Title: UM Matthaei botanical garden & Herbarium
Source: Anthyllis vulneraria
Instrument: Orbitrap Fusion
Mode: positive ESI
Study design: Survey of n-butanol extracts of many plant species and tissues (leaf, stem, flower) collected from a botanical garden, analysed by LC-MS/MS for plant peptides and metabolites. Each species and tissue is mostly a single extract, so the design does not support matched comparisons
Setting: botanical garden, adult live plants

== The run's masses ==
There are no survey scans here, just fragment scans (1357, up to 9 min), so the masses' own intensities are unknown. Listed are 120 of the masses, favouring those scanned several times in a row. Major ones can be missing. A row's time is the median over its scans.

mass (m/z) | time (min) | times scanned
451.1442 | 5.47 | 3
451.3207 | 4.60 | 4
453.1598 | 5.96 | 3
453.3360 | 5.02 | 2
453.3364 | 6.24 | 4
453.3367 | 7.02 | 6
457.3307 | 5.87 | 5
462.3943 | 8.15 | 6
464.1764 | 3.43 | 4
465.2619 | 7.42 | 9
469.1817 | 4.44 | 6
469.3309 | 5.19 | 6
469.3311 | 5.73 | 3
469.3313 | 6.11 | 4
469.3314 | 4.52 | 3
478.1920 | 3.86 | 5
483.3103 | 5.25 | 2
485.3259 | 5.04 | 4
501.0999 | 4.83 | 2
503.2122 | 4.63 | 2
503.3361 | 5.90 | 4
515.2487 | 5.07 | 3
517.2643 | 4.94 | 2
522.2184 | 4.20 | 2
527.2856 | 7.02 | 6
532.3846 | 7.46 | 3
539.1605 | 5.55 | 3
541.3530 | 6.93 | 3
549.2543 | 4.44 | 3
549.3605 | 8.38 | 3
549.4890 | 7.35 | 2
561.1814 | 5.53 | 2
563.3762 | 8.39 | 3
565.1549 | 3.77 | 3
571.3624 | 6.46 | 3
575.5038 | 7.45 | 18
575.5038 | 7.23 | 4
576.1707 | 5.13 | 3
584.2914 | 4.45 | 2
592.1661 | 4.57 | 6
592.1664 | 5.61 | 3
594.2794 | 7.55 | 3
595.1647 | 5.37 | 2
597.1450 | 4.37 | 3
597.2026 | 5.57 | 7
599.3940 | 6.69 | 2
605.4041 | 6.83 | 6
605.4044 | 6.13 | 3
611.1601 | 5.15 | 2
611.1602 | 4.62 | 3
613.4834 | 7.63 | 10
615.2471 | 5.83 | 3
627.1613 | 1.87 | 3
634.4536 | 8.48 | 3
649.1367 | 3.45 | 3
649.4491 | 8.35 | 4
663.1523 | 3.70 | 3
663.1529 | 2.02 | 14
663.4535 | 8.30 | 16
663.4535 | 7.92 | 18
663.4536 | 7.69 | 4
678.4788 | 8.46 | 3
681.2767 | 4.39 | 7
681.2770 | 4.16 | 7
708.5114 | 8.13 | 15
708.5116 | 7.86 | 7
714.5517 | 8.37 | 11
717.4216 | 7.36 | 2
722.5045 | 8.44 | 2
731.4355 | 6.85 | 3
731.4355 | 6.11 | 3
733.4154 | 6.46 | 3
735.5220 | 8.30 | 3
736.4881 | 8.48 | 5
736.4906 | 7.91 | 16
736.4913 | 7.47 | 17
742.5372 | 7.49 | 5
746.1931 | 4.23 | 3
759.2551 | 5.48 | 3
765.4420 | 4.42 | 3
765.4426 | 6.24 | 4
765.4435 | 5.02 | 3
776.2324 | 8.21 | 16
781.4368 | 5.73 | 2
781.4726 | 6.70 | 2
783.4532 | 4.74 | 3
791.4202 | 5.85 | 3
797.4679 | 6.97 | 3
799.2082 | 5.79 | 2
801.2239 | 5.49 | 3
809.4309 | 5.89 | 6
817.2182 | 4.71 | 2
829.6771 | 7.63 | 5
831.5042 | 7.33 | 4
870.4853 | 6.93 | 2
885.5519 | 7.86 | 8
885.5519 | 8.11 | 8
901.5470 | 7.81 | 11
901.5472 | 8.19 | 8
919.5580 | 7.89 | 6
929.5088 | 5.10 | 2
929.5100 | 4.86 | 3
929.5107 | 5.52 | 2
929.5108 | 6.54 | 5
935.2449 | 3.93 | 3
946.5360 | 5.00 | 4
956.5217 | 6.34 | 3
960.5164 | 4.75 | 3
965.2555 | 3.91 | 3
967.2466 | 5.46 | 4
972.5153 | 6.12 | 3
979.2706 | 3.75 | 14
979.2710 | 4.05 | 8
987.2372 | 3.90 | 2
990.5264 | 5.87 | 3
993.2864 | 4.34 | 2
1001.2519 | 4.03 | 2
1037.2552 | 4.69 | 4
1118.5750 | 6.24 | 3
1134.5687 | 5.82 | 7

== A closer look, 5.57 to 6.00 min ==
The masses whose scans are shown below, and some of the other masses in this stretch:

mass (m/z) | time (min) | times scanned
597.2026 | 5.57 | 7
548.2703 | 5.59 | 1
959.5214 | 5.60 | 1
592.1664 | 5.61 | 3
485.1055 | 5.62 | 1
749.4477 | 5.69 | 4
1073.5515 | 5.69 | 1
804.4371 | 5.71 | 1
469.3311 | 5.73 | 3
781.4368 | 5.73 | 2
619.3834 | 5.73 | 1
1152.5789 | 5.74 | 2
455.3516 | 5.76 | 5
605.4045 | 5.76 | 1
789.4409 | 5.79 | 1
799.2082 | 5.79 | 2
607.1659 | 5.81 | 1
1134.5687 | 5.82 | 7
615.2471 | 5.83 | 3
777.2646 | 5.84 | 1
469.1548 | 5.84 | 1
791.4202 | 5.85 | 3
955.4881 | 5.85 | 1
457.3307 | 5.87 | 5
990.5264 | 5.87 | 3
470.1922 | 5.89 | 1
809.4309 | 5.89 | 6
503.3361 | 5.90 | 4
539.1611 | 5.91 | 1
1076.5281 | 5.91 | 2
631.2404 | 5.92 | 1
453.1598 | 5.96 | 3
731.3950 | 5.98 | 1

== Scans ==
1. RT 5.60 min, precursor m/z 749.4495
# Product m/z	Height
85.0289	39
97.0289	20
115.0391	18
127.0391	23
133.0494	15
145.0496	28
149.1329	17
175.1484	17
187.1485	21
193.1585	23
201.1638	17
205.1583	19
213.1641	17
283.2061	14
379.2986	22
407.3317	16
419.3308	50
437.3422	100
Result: The ion is C41H65O12+. Class: Prenol lipids.
Fragment ions:
- m/z 437.3422 C30H45O2+
- m/z 419.3308 C30H43O+
- m/z 407.3317 C29H43O+
- m/z 379.2986 C27H39O+
- m/z 283.2061 C20H27O+
- m/z 213.1641 C16H21+
- m/z 205.1583 C14H21O+
- m/z 201.1638 C15H21+
- m/z 193.1585 C13H21O+
- m/z 187.1485 C14H19+
- m/z 175.1484 C13H19+
- m/z 149.1329 C11H17+
- m/z 133.0494 C5H9O4+
- m/z 127.0391 C6H7O3+
- m/z 115.0391 C5H7O3+
- m/z 97.0289 C5H5O2+
- m/z 85.0289 C4H5O2+

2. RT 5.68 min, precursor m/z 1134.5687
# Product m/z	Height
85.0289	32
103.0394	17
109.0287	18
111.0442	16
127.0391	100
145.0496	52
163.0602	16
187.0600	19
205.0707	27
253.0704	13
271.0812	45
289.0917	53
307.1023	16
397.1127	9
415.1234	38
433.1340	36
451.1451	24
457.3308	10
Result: C54H88NO24+; most likely C54H84O24 as [M+NH4]+. No structure assigned.
Fragment ions:
- m/z 457.3308 C29H45O4+
- m/z 451.1451 C18H27O13+
- m/z 433.1340 C18H25O12+
- m/z 415.1234 C18H23O11+
- m/z 397.1127 C18H21O10+
- m/z 307.1023 C12H19O9+
- m/z 289.0917 C12H17O8+
- m/z 271.0812 C12H15O7+
- m/z 253.0704 C12H13O6+
- m/z 205.0707 C8H13O6+
- m/z 187.0600 C8H11O5+
- m/z 163.0602 C6H11O5+
- m/z 127.0391 C6H7O3+
- m/z 111.0442 C6H7O2+
- m/z 109.0287 C6H5O2+
- m/z 103.0394 C4H7O3+
- m/z 85.0289 C4H5O2+

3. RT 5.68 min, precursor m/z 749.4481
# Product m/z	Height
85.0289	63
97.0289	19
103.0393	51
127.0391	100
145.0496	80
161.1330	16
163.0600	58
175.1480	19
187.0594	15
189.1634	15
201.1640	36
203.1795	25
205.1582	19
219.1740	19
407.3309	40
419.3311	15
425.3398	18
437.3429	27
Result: Tentative composition C41H65O12+.
Fragment ions:
- m/z 437.3429 C30H45O2+
- m/z 419.3311 C30H43O+
- m/z 407.3309 C29H43O+
- m/z 219.1740 C15H23O+
- m/z 205.1582 C14H21O+
- m/z 203.1795 C15H23+
- m/z 201.1640 C15H21+
- m/z 189.1634 C14H21+
- m/z 175.1480 C13H19+
- m/z 163.0600 C6H11O5+
- m/z 161.1330 C12H17+
- m/z 127.0391 C6H7O3+
- m/z 103.0393 C4H7O3+
- m/z 97.0289 C5H5O2+
- m/z 85.0289 C4H5O2+

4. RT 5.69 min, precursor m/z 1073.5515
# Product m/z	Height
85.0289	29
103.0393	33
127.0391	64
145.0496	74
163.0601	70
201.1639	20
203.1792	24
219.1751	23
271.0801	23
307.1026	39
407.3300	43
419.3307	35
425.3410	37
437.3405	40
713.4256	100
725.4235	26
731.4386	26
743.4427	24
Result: The ion is C53H85O22+.
Fragment ions:
- m/z 743.4427 C35H67O16+
- m/z 731.4386 C41H63O11+
- m/z 713.4256 C41H61O10+
- m/z 437.3405 C30H45O2+
- m/z 425.3410 C29H45O2+
- m/z 419.3307 C30H43O+
- m/z 407.3300 C29H43O+
- m/z 307.1026 C12H19O9+
- m/z 219.1751 C15H23O+
- m/z 203.1792 C15H23+
- m/z 201.1639 C15H21+
- m/z 163.0601 C6H11O5+
- m/z 127.0391 C6H7O3+
- m/z 103.0393 C4H7O3+
- m/z 85.0289 C4H5O2+

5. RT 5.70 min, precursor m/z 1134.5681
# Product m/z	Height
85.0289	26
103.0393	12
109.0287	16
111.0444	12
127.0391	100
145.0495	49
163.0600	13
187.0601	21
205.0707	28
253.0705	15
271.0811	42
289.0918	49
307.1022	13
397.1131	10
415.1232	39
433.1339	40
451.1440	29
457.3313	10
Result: C54H88NO24+; most likely C54H84O24 as [M+NH4]+. No structure assigned.
Fragment ions:
- m/z 457.3313 C29H45O4+
- m/z 451.1440 C18H27O13+
- m/z 433.1339 C18H25O12+
- m/z 415.1232 C18H23O11+
- m/z 397.1131 C18H21O10+
- m/z 307.1022 C12H19O9+
- m/z 289.0918 C12H17O8+
- m/z 271.0811 C12H15O7+
- m/z 253.0705 C12H13O6+
- m/z 205.0707 C8H13O6+
- m/z 187.0601 C8H11O5+
- m/z 163.0600 C6H11O5+
- m/z 127.0391 C6H7O3+
- m/z 111.0444 C6H7O2+
- m/z 109.0287 C6H5O2+
- m/z 103.0393 C4H7O3+
- m/z 85.0289 C4H5O2+

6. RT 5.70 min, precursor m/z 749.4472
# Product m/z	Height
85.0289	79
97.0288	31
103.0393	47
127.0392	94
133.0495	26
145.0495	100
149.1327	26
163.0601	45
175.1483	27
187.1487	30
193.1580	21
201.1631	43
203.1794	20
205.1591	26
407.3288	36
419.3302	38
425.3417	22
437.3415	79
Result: Tentative composition C41H65O12+.
Fragment ions:
- m/z 437.3415 C30H45O2+
- m/z 425.3417 C29H45O2+
- m/z 419.3302 C30H43O+
- m/z 205.1591 C14H21O+
- m/z 203.1794 C15H23+
- m/z 187.1487 C14H19+
- m/z 175.1483 C13H19+
- m/z 163.0601 C6H11O5+
- m/z 149.1327 C11H17+
- m/z 133.0495 C5H9O4+
- m/z 127.0392 C6H7O3+
- m/z 103.0393 C4H7O3+
- m/z 97.0288 C5H5O2+
- m/z 85.0289 C4H5O2+

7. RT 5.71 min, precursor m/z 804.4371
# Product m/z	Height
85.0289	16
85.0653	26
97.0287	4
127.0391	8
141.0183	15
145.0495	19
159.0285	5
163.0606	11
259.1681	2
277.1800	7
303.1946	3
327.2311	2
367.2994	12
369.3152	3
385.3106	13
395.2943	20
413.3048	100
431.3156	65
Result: C39H66NO16+; most likely C39H62O16 as [M+NH4]+. No structure assigned. Class: Steroids and steroid derivatives.
Fragment ions:
- m/z 431.3156 C27H43O4+
- m/z 413.3048 C27H41O3+
- m/z 395.2943 C27H39O2+
- m/z 385.3106 C26H41O2+
- m/z 367.2994 C26H39O+
- m/z 277.1800 C17H25O3+
- m/z 163.0606 C6H11O5+
- m/z 159.0285 C6H7O5+
- m/z 141.0183 C6H5O4+
- m/z 127.0391 C6H7O3+
- m/z 97.0287 C5H5O2+
- m/z 85.0653 C5H9O+
- m/z 85.0289 C4H5O2+

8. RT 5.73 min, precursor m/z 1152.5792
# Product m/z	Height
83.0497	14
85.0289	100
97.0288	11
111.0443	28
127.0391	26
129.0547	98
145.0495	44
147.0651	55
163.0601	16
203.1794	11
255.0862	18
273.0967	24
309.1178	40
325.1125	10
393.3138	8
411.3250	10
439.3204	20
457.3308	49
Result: [M+NH4]+ of C54H86O25; a weak lead is CC1OC(OC2C(CO)OC(OCC3OC(OC4C(OC(=O)C56CCC(C)(C)CC5C5=CCC7C8(C)CC(O)C(O)C(C)(C(=O)O)C8CCC7(C)C5(C)CC6)OC(CO)C(O)C4O)C(O)C(O)C3O)C(O)C2O)C(O)C(O)C1O or something close to it.
Fragment ions:
- m/z 457.3308 C29H45O4+
- m/z 439.3204 C29H43O3+
- m/z 411.3250 C28H43O2+
- m/z 325.1125 C12H21O10+
- m/z 309.1178 C12H21O9+
- m/z 273.0967 C12H17O7+
- m/z 255.0862 C12H15O6+
- m/z 203.1794 C15H23+
- m/z 163.0601 C6H11O5+
- m/z 147.0651 C6H11O4+
- m/z 129.0547 C6H9O3+
- m/z 127.0391 C6H7O3+
- m/z 111.0443 C6H7O2+
- m/z 97.0288 C5H5O2+
- m/z 85.0289 C4H5O2+
- m/z 83.0497 C5H7O+

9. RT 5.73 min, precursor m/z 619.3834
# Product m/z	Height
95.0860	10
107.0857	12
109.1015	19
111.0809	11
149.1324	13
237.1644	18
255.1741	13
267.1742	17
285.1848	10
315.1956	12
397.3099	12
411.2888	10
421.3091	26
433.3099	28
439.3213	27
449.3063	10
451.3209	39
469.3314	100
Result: [M+H]+ of C35H54O9; a weak lead is CC1CC2OC3(OC2C(C)(C)O)C1C1(C)CCC24CC25CCC(OC2OCC(O)C(O)C2O)C(C)(C)C5CC=C4C1(C)C3O or something close to it.
Fragment ions:
- m/z 469.3314 C30H45O4+ (loss of C5H10O5)
- m/z 451.3209 C30H43O3+ (loss of C5H12O6)
- m/z 439.3213 C29H43O3+ (loss of C6H12O6)
- m/z 421.3091 C29H41O2+ (loss of C6H14O7)
- m/z 411.2888 C27H39O3+
- m/z 397.3099 C27H41O2+
- m/z 315.1956 C20H27O3+
- m/z 285.1848 C19H25O2+
- m/z 267.1742 C19H23O+
- m/z 255.1741 C18H23O+
- m/z 237.1644 C18H21+
- m/z 149.1324 C11H17+
- m/z 111.0809 C7H11O+
- m/z 109.1015 C8H13+
- m/z 107.0857 C8H11+
- m/z 95.0860 C7H11+
Chance of each structure for C35H54O9 [M+H]+:
- CC1CC2OC3(OC2C(C)(C)O)C1C1(C)CCC24CC25CCC(OC2OCC(O)C(O)C2O)C(C)(C)C5CC=C4C1(C)C3O 0.20
- CC1CC2OC3(CC4(C)C5=CCC6C(C)(C)C(OC7OCC(O)C(O)C7O)CCC67CC57C(O)CC4(C)C13)OC2C(C)(C)O 0.03
- something else 0.77

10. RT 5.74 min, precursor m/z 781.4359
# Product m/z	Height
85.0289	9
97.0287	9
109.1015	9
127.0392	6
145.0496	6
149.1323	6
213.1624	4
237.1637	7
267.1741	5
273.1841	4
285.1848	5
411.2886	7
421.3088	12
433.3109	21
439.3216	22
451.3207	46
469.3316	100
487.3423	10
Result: The ion is C41H65O14+.
Fragment ions:
- m/z 487.3423 C30H47O5+
- m/z 469.3316 C30H45O4+
- m/z 451.3207 C30H43O3+
- m/z 439.3216 C29H43O3+
- m/z 433.3109 C30H41O2+
- m/z 411.2886 C27H39O3+
- m/z 285.1848 C19H25O2+
- m/z 273.1841 C18H25O2+
- m/z 267.1741 C19H23O+
- m/z 237.1637 C18H21+
- m/z 149.1323 C11H17+
- m/z 127.0392 C6H7O3+
- m/z 109.1015 C8H13+
- m/z 97.0287 C5H5O2+
- m/z 85.0289 C4H5O2+

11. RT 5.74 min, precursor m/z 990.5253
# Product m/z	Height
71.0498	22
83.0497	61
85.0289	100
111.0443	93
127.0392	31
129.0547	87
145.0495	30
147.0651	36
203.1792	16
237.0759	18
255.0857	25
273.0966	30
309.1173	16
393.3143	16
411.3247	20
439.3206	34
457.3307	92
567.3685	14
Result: C48H80NO20+; most likely C48H76O20 as [M+NH4]+. No structure assigned.
Fragment ions:
- m/z 567.3685 C35H51O6+
- m/z 457.3307 C29H45O4+
- m/z 439.3206 C29H43O3+
- m/z 411.3247 C28H43O2+
- m/z 393.3143 C28H41O+
- m/z 309.1173 C12H21O9+
- m/z 273.0966 C12H17O7+
- m/z 255.0857 C12H15O6+
- m/z 237.0759 C12H13O5+
- m/z 203.1792 C15H23+
- m/z 147.0651 C6H11O4+
- m/z 129.0547 C6H9O3+
- m/z 127.0392 C6H7O3+
- m/z 111.0443 C6H7O2+
- m/z 85.0289 C4H5O2+
- m/z 83.0497 C5H7O+
- m/z 71.0498 C4H7O+

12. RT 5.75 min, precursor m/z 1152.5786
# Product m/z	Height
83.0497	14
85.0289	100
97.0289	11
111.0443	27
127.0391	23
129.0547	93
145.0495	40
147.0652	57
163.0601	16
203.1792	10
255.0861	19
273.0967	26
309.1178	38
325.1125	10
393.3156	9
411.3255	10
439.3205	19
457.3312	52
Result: [M+NH4]+ of C54H86O25; a weak lead is CC1OC(OC2C(CO)OC(OCC3OC(OC4C(OC(=O)C56CCC(C)(C)CC5C5=CCC7C8(C)CC(O)C(O)C(C)(C(=O)O)C8CCC7(C)C5(C)CC6)OC(CO)C(O)C4O)C(O)C(O)C3O)C(O)C2O)C(O)C(O)C1O or something close to it.
Fragment ions:
- m/z 457.3312 C29H45O4+
- m/z 439.3205 C29H43O3+
- m/z 411.3255 C28H43O2+
- m/z 393.3156 C28H41O+
- m/z 325.1125 C12H21O10+
- m/z 309.1178 C12H21O9+
- m/z 273.0967 C12H17O7+
- m/z 255.0861 C12H15O6+
- m/z 203.1792 C15H23+
- m/z 163.0601 C6H11O5+
- m/z 147.0652 C6H11O4+
- m/z 129.0547 C6H9O3+
- m/z 127.0391 C6H7O3+
- m/z 111.0443 C6H7O2+
- m/z 97.0289 C5H5O2+
- m/z 85.0289 C4H5O2+
- m/z 83.0497 C5H7O+

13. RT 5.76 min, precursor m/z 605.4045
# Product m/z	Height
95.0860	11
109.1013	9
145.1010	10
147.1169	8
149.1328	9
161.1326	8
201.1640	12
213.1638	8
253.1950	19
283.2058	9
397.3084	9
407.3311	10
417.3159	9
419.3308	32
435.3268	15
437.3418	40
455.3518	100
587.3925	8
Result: [M+H]+ of C35H56O8; a weak lead is CC1(C)CCC23COC4(C=CC5C6(C)CCC(OC7OCC(O)C(O)C7O)C(C)(CO)C6CCC5(C)C4(C)CC2O)C3C1 or something close to it. Class: Prenol lipids.
Fragment ions:
- m/z 455.3518 C30H47O3+ (loss of C5H10O5)
- m/z 437.3418 C30H45O2+ (loss of C5H12O6)
- m/z 407.3311 C29H43O+ (loss of C6H14O7)
- m/z 283.2058 C20H27O+
- m/z 253.1950 C19H25+
- m/z 213.1638 C16H21+
- m/z 201.1640 C15H21+
- m/z 161.1326 C12H17+
- m/z 149.1328 C11H17+
- m/z 147.1169 C11H15+
- m/z 145.1010 C11H13+
- m/z 109.1013 C8H13+
- m/z 95.0860 C7H11+
Chance of each structure for C35H56O8 [M+H]+:
- CC1(C)CCC23COC4(C=CC5C6(C)CCC(OC7OCC(O)C(O)C7O)C(C)(CO)C6CCC5(C)C4(C)CC2O)C3C1 0.15
- something else 0.85

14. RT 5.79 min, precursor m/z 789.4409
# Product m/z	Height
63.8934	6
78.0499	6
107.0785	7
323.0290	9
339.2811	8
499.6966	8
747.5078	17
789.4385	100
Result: The ion is C41H66NaO13+. Another ion of the same compound would help confirm this.

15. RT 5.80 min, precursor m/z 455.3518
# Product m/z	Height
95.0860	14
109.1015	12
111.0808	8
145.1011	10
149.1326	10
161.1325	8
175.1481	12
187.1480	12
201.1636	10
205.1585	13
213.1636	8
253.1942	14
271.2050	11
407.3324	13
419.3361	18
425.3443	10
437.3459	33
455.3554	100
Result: The ion is C30H47O3+.
Fragment ions:
- m/z 455.3554 precursor
- m/z 425.3443 C29H45O2+ (loss of CH2O)
- m/z 407.3324 C29H43O+ (loss of CH4O2)
- m/z 271.2050 C19H27O+ (loss of C11H20O2)
- m/z 213.1636 C16H21+
- m/z 205.1585 C14H21O+
- m/z 201.1636 C15H21+
- m/z 187.1480 C14H19+
- m/z 175.1481 C13H19+
- m/z 161.1325 C12H17+
- m/z 149.1326 C11H17+
- m/z 145.1011 C11H13+
- m/z 111.0808 C7H11O+
- m/z 109.1015 C8H13+
- m/z 95.0860 C7H11+

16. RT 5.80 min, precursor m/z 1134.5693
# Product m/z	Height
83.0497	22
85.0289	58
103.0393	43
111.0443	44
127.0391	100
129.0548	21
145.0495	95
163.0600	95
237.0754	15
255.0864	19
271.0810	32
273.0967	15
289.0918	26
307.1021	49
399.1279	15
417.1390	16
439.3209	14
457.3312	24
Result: [M+NH4]+ of C54H84O24; a weak lead is CC1(C)CCC2(C(=O)OC3OC(COC4OC(COC(=O)CC(C)(O)CC(=O)O)C(O)C(O)C4O)C(O)C(O)C3O)CCC3(C)C(=CCC4C5(C)CCC(OC6OC(CO)C(O)C(O)C6O)C(C)(C(=O)O)C5CCC43C)C2C1 or something close to it.
Fragment ions:
- m/z 457.3312 C29H45O4+
- m/z 439.3209 C29H43O3+
- m/z 417.1390 C18H25O11+
- m/z 399.1279 C18H23O10+
- m/z 307.1021 C12H19O9+
- m/z 289.0918 C12H17O8+
- m/z 273.0967 C12H17O7+
- m/z 271.0810 C12H15O7+
- m/z 255.0864 C12H15O6+
- m/z 237.0754 C12H13O5+
- m/z 163.0600 C6H11O5+
- m/z 129.0548 C6H9O3+
- m/z 127.0391 C6H7O3+
- m/z 111.0443 C6H7O2+
- m/z 103.0393 C4H7O3+
- m/z 85.0289 C4H5O2+
- m/z 83.0497 C5H7O+

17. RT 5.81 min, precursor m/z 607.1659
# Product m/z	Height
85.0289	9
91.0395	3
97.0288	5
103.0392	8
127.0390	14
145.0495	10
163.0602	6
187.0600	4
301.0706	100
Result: [M+H]+ of C28H30O15; a weak lead is Oxytroflavoside D, COc1cc(O)c2c(=O)c(OC3OC(COC(=O)CC(C)(O)CC(=O)O)C(O)C(O)C3O)c(-c3ccc(O)cc3)oc2c1 or something close to it.
Fragment ions:
- m/z 301.0706 C16H13O6+
- m/z 163.0602 C6H11O5+
- m/z 127.0390 C6H7O3+
- m/z 103.0392 C4H7O3+
- m/z 97.0288 C5H5O2+
- m/z 85.0289 C4H5O2+

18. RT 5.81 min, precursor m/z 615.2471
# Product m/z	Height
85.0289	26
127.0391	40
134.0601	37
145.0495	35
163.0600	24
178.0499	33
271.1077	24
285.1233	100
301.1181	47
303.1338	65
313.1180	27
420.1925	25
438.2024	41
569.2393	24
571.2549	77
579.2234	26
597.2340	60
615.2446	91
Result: C33H35N4O8+; most likely C33H34N4O8 as [M+H]+. No structure assigned. Class: Tetrapyrroles and derivatives.
Fragment ions:
- m/z 615.2446 precursor
- m/z 597.2340 C33H33N4O7+ (loss of H2O)
- m/z 579.2234 C33H31N4O6+ (loss of 2 H2O)
- m/z 571.2549 C32H35N4O6+ (loss of CO2)
- m/z 569.2393 C32H33N4O6+ (loss of CH2O2)
- m/z 438.2024 C24H28N3O5+ (loss of C9H7NO3)
- m/z 420.1925 C24H26N3O4+ (loss of C9H9NO4)
- m/z 313.1180 C17H17N2O4+
- m/z 303.1338 C16H19N2O4+
- m/z 301.1181 C16H17N2O4+
- m/z 285.1233 C16H17N2O3+
- m/z 271.1077 C15H15N2O3+
- m/z 178.0499 C9H8NO3+
- m/z 163.0600 C6H11O5+
- m/z 134.0601 C8H8NO+
- m/z 127.0391 C6H7O3+
- m/z 85.0289 C4H5O2+

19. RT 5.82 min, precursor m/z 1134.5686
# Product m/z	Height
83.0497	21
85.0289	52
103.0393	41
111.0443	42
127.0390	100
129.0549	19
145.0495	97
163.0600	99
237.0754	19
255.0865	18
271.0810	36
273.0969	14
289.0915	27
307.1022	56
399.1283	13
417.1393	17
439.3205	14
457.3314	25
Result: [M+NH4]+ of C54H84O24; a weak lead is CC1(C)CCC2(C(=O)OC3OC(COC4OC(COC(=O)CC(C)(O)CC(=O)O)C(O)C(O)C4O)C(O)C(O)C3O)CCC3(C)C(=CCC4C5(C)CCC(OC6OC(CO)C(O)C(O)C6O)C(C)(C(=O)O)C5CCC43C)C2C1 or something close to it.
Fragment ions:
- m/z 457.3314 C29H45O4+
- m/z 439.3205 C29H43O3+
- m/z 417.1393 C18H25O11+
- m/z 399.1283 C18H23O10+
- m/z 307.1022 C12H19O9+
- m/z 289.0915 C12H17O8+
- m/z 273.0969 C12H17O7+
- m/z 271.0810 C12H15O7+
- m/z 255.0865 C12H15O6+
- m/z 237.0754 C12H13O5+
- m/z 163.0600 C6H11O5+
- m/z 129.0549 C6H9O3+
- m/z 127.0390 C6H7O3+
- m/z 111.0443 C6H7O2+
- m/z 103.0393 C4H7O3+
- m/z 85.0289 C4H5O2+
- m/z 83.0497 C5H7O+

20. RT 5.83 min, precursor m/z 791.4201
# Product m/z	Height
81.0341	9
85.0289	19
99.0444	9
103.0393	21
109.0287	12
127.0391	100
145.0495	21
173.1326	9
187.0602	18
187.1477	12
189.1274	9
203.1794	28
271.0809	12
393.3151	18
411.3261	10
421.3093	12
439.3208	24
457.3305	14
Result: The ion is C42H63O14+.
Fragment ions:
- m/z 457.3305 C29H45O4+
- m/z 439.3208 C29H43O3+
- m/z 421.3093 C29H41O2+
- m/z 411.3261 C28H43O2+
- m/z 393.3151 C28H41O+
- m/z 271.0809 C12H15O7+
- m/z 203.1794 C15H23+
- m/z 189.1274 C13H17O+
- m/z 187.1477 C14H19+
- m/z 187.0602 C8H11O5+
- m/z 173.1326 C13H17+
- m/z 127.0391 C6H7O3+
- m/z 109.0287 C6H5O2+
- m/z 103.0393 C4H7O3+
- m/z 99.0444 C5H7O2+
- m/z 85.0289 C4H5O2+
- m/z 81.0341 C5H5O+

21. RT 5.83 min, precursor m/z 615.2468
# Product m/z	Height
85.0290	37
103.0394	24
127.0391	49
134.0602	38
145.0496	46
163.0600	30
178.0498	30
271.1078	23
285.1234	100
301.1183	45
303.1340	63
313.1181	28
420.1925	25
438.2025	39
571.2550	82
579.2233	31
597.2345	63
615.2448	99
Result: C33H35N4O8+; most likely C33H34N4O8 as [M+H]+. No structure assigned. Class: Tetrapyrroles and derivatives.
Fragment ions:
- m/z 615.2448 precursor
- m/z 597.2345 C33H33N4O7+ (loss of H2O)
- m/z 579.2233 C33H31N4O6+ (loss of 2 H2O)
- m/z 571.2550 C32H35N4O6+ (loss of CO2)
- m/z 438.2025 C24H28N3O5+ (loss of C9H7NO3)
- m/z 420.1925 C24H26N3O4+ (loss of C9H9NO4)
- m/z 313.1181 C17H17N2O4+
- m/z 303.1340 C16H19N2O4+
- m/z 301.1183 C16H17N2O4+
- m/z 285.1234 C16H17N2O3+
- m/z 271.1078 C15H15N2O3+
- m/z 178.0498 C9H8NO3+
- m/z 163.0600 C6H11O5+
- m/z 134.0602 C8H8NO+
- m/z 127.0391 C6H7O3+
- m/z 103.0394 C4H7O3+
- m/z 85.0290 C4H5O2+

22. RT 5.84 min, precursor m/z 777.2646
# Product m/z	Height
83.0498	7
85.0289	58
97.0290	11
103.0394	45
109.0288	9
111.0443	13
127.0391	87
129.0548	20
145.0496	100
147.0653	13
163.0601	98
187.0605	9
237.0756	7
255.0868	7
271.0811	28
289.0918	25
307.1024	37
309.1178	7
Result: Tentative composition C30H49O23+.
Fragment ions:
- m/z 309.1178 C12H21O9+
- m/z 307.1024 C12H19O9+
- m/z 289.0918 C12H17O8+
- m/z 271.0811 C12H15O7+
- m/z 255.0868 C12H15O6+
- m/z 237.0756 C12H13O5+
- m/z 187.0605 C8H11O5+
- m/z 163.0601 C6H11O5+
- m/z 147.0653 C6H11O4+
- m/z 129.0548 C6H9O3+
- m/z 127.0391 C6H7O3+
- m/z 111.0443 C6H7O2+
- m/z 109.0288 C6H5O2+
- m/z 103.0394 C4H7O3+
- m/z 97.0290 C5H5O2+
- m/z 85.0289 C4H5O2+
- m/z 83.0498 C5H7O+

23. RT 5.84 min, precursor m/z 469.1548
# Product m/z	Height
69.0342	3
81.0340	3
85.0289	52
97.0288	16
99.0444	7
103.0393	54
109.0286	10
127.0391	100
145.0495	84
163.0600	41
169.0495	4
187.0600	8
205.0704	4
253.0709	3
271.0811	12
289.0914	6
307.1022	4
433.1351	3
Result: The ion is C18H29O14+.
Fragment ions:
- m/z 289.0914 C12H17O8+ (loss of C6H12O6)
- m/z 271.0811 C12H15O7+ (loss of C6H14O7)
- m/z 205.0704 C8H13O6+
- m/z 187.0600 C8H11O5+
- m/z 163.0600 C6H11O5+
- m/z 127.0391 C6H7O3+
- m/z 109.0286 C6H5O2+
- m/z 103.0393 C4H7O3+
- m/z 99.0444 C5H7O2+
- m/z 97.0288 C5H5O2+
- m/z 85.0289 C4H5O2+

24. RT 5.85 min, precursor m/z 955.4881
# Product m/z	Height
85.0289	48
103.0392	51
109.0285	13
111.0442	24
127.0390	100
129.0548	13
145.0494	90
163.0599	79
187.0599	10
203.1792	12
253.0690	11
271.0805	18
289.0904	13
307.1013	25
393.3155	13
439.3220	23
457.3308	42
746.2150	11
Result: Tentative composition C48H75O19+.
Fragment ions:
- m/z 457.3308 C29H45O4+
- m/z 439.3220 C29H43O3+
- m/z 393.3155 C28H41O+
- m/z 271.0805 C12H15O7+
- m/z 203.1792 C15H23+
- m/z 187.0599 C8H11O5+
- m/z 163.0599 C6H11O5+
- m/z 129.0548 C6H9O3+
- m/z 127.0390 C6H7O3+
- m/z 111.0442 C6H7O2+
- m/z 109.0285 C6H5O2+
- m/z 103.0392 C4H7O3+
- m/z 85.0289 C4H5O2+
Chance of each structure for C48H76O20 [M+H-H2O]+:
- CC1(C)CCC2(C(=O)OC3OC(COC4OC(CO)C(O)C(O)C4O)C(O)C(OC4OC(CO)C(O)C(O)C4O)C3O)CCC3(C)C(=CCC4C5(C)CCC(O)C(C)(C(=O)O)C5CCC43C)C2C1 0.10
- something else 0.90

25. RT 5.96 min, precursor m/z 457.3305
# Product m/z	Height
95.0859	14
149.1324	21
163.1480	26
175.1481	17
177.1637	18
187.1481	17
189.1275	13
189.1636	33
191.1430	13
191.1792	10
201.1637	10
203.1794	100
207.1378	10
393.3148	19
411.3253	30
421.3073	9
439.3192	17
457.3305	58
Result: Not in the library, but it fragments like Maslinic acid (CC1(C)CCC2(C(=O)O)CCC3(C)C(=CCC4C5(C)CC(O)C(O)C(C)(C)C5CCC43C)C2C1) offset by -16.0313 = -CH4. Ion C29H45O4+, neutral C29H44O4. The formula is firmer than the structure.
Fragment ions:
- m/z 457.3305 precursor
- m/z 411.3253 C28H43O2+ (loss of CH2O2)
- m/z 393.3148 C28H41O+ (loss of CH2O2 + H2O)
- m/z 203.1794 C15H23+
- m/z 201.1637 C15H21+
- m/z 191.1792 C14H23+
- m/z 191.1430 C13H19O+
- m/z 189.1636 C14H21+
- m/z 189.1275 C13H17O+
- m/z 187.1481 C14H19+
- m/z 177.1637 C13H21+
- m/z 175.1481 C13H19+
- m/z 163.1480 C12H19+
- m/z 149.1324 C11H17+
- m/z 95.0859 C7H11+

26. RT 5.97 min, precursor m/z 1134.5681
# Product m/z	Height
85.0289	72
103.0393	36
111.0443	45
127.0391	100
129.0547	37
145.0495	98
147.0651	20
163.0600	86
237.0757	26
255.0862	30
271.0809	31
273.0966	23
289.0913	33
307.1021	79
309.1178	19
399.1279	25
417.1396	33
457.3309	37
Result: [M+NH4]+ of C54H84O24; a weak lead is CC1(C)CCC2(C(=O)OC3OC(COC4OC(COC(=O)CC(C)(O)CC(=O)O)C(O)C(O)C4O)C(O)C(O)C3O)CCC3(C)C(=CCC4C5(C)CCC(OC6OC(CO)C(O)C(O)C6O)C(C)(C(=O)O)C5CCC43C)C2C1 or something close to it.
Fragment ions:
- m/z 457.3309 C29H45O4+
- m/z 417.1396 C18H25O11+
- m/z 399.1279 C18H23O10+
- m/z 309.1178 C12H21O9+
- m/z 307.1021 C12H19O9+
- m/z 289.0913 C12H17O8+
- m/z 273.0966 C12H17O7+
- m/z 271.0809 C12H15O7+
- m/z 255.0862 C12H15O6+
- m/z 237.0757 C12H13O5+
- m/z 163.0600 C6H11O5+
- m/z 147.0651 C6H11O4+
- m/z 129.0547 C6H9O3+
- m/z 127.0391 C6H7O3+
- m/z 111.0443 C6H7O2+
- m/z 103.0393 C4H7O3+
- m/z 85.0289 C4H5O2+

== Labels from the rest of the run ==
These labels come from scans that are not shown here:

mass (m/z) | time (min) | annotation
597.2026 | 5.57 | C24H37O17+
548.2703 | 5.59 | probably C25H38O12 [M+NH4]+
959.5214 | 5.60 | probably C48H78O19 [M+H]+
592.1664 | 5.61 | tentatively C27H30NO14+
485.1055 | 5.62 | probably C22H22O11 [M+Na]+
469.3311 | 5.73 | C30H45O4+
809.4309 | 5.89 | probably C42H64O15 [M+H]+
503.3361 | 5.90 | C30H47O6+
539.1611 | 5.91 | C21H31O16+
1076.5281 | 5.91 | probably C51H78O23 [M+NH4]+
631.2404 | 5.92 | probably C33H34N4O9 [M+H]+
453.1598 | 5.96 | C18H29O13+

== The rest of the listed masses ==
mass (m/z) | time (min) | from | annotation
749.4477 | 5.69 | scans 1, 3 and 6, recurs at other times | C41H65O12+ (perhaps background, or a peak's tail)
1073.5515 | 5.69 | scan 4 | C53H85O22+
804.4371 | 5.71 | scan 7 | probably C39H62O16 [M+NH4]+
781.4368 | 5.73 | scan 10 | C41H65O14+
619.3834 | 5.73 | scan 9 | tentatively CC1CC2OC3(OC2C(C)(C)O)C1C1(C)CCC24CC25CCC(OC2OCC(O)C(O)C2O)C(C)(C)C5CC=C4C1(C)C3O or an isomer, C35H54O9 [M+H]+
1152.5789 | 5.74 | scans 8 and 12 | tentatively CC1OC(OC2C(CO)OC(OCC3OC(OC4C(OC(=O)C56CCC(C)(C)CC5C5=CCC7C8(C)CC(O)C(O)C(C)(C(=O)O)C8CCC7(C)C5(C)CC6)OC(CO)C(O)C4O)C(O)C(O)C3O)C(O)C2O)C(O)C(O)C1O or an isomer, C54H86O25 [M+NH4]+
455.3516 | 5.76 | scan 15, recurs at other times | C30H47O3+ (perhaps background, or a peak's tail)
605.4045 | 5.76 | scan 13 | tentatively CC1(C)CCC23COC4(C=CC5C6(C)CCC(OC7OCC(O)C(O)C7O)C(C)(CO)C6CCC5(C)C4(C)CC2O)C3C1 or an isomer, C35H56O8 [M+H]+
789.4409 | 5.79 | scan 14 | probably C41H66NaO13+
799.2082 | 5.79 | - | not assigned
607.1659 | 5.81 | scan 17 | tentatively Oxytroflavoside D or an isomer, C28H30O15 [M+H]+
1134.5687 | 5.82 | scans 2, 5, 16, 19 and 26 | tentatively CC1(C)CCC2(C(=O)OC3OC(COC4OC(COC(=O)CC(C)(O)CC(=O)O)C(O)C(O)C4O)C(O)C(O)C3O)CCC3(C)C(=CCC4C5(C)CCC(OC6OC(CO)C(O)C(O)C6O)C(C)(C(=O)O)C5CCC43C)C2C1 or an isomer, C54H84O24 [M+NH4]+
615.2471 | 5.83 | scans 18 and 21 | probably C33H34N4O8 [M+H]+
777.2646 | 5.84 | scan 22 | tentatively C30H49O23+
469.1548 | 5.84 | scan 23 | C18H29O14+
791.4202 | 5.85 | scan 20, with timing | probably [M+H-H2O]+ of the molecule that gives 809.4309 (C42H64O15)
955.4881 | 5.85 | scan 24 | tentatively C48H75O19+
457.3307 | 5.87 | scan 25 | C29H45O4+
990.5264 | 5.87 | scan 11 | probably C48H76O20 [M+NH4]+
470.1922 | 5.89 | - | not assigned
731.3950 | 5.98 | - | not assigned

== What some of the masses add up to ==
- At 5.89 min, 2 masses probably come from one molecule, C42H64O15: 809.4309 [M+H]+ and 791.4202 [M+H-H2O]+.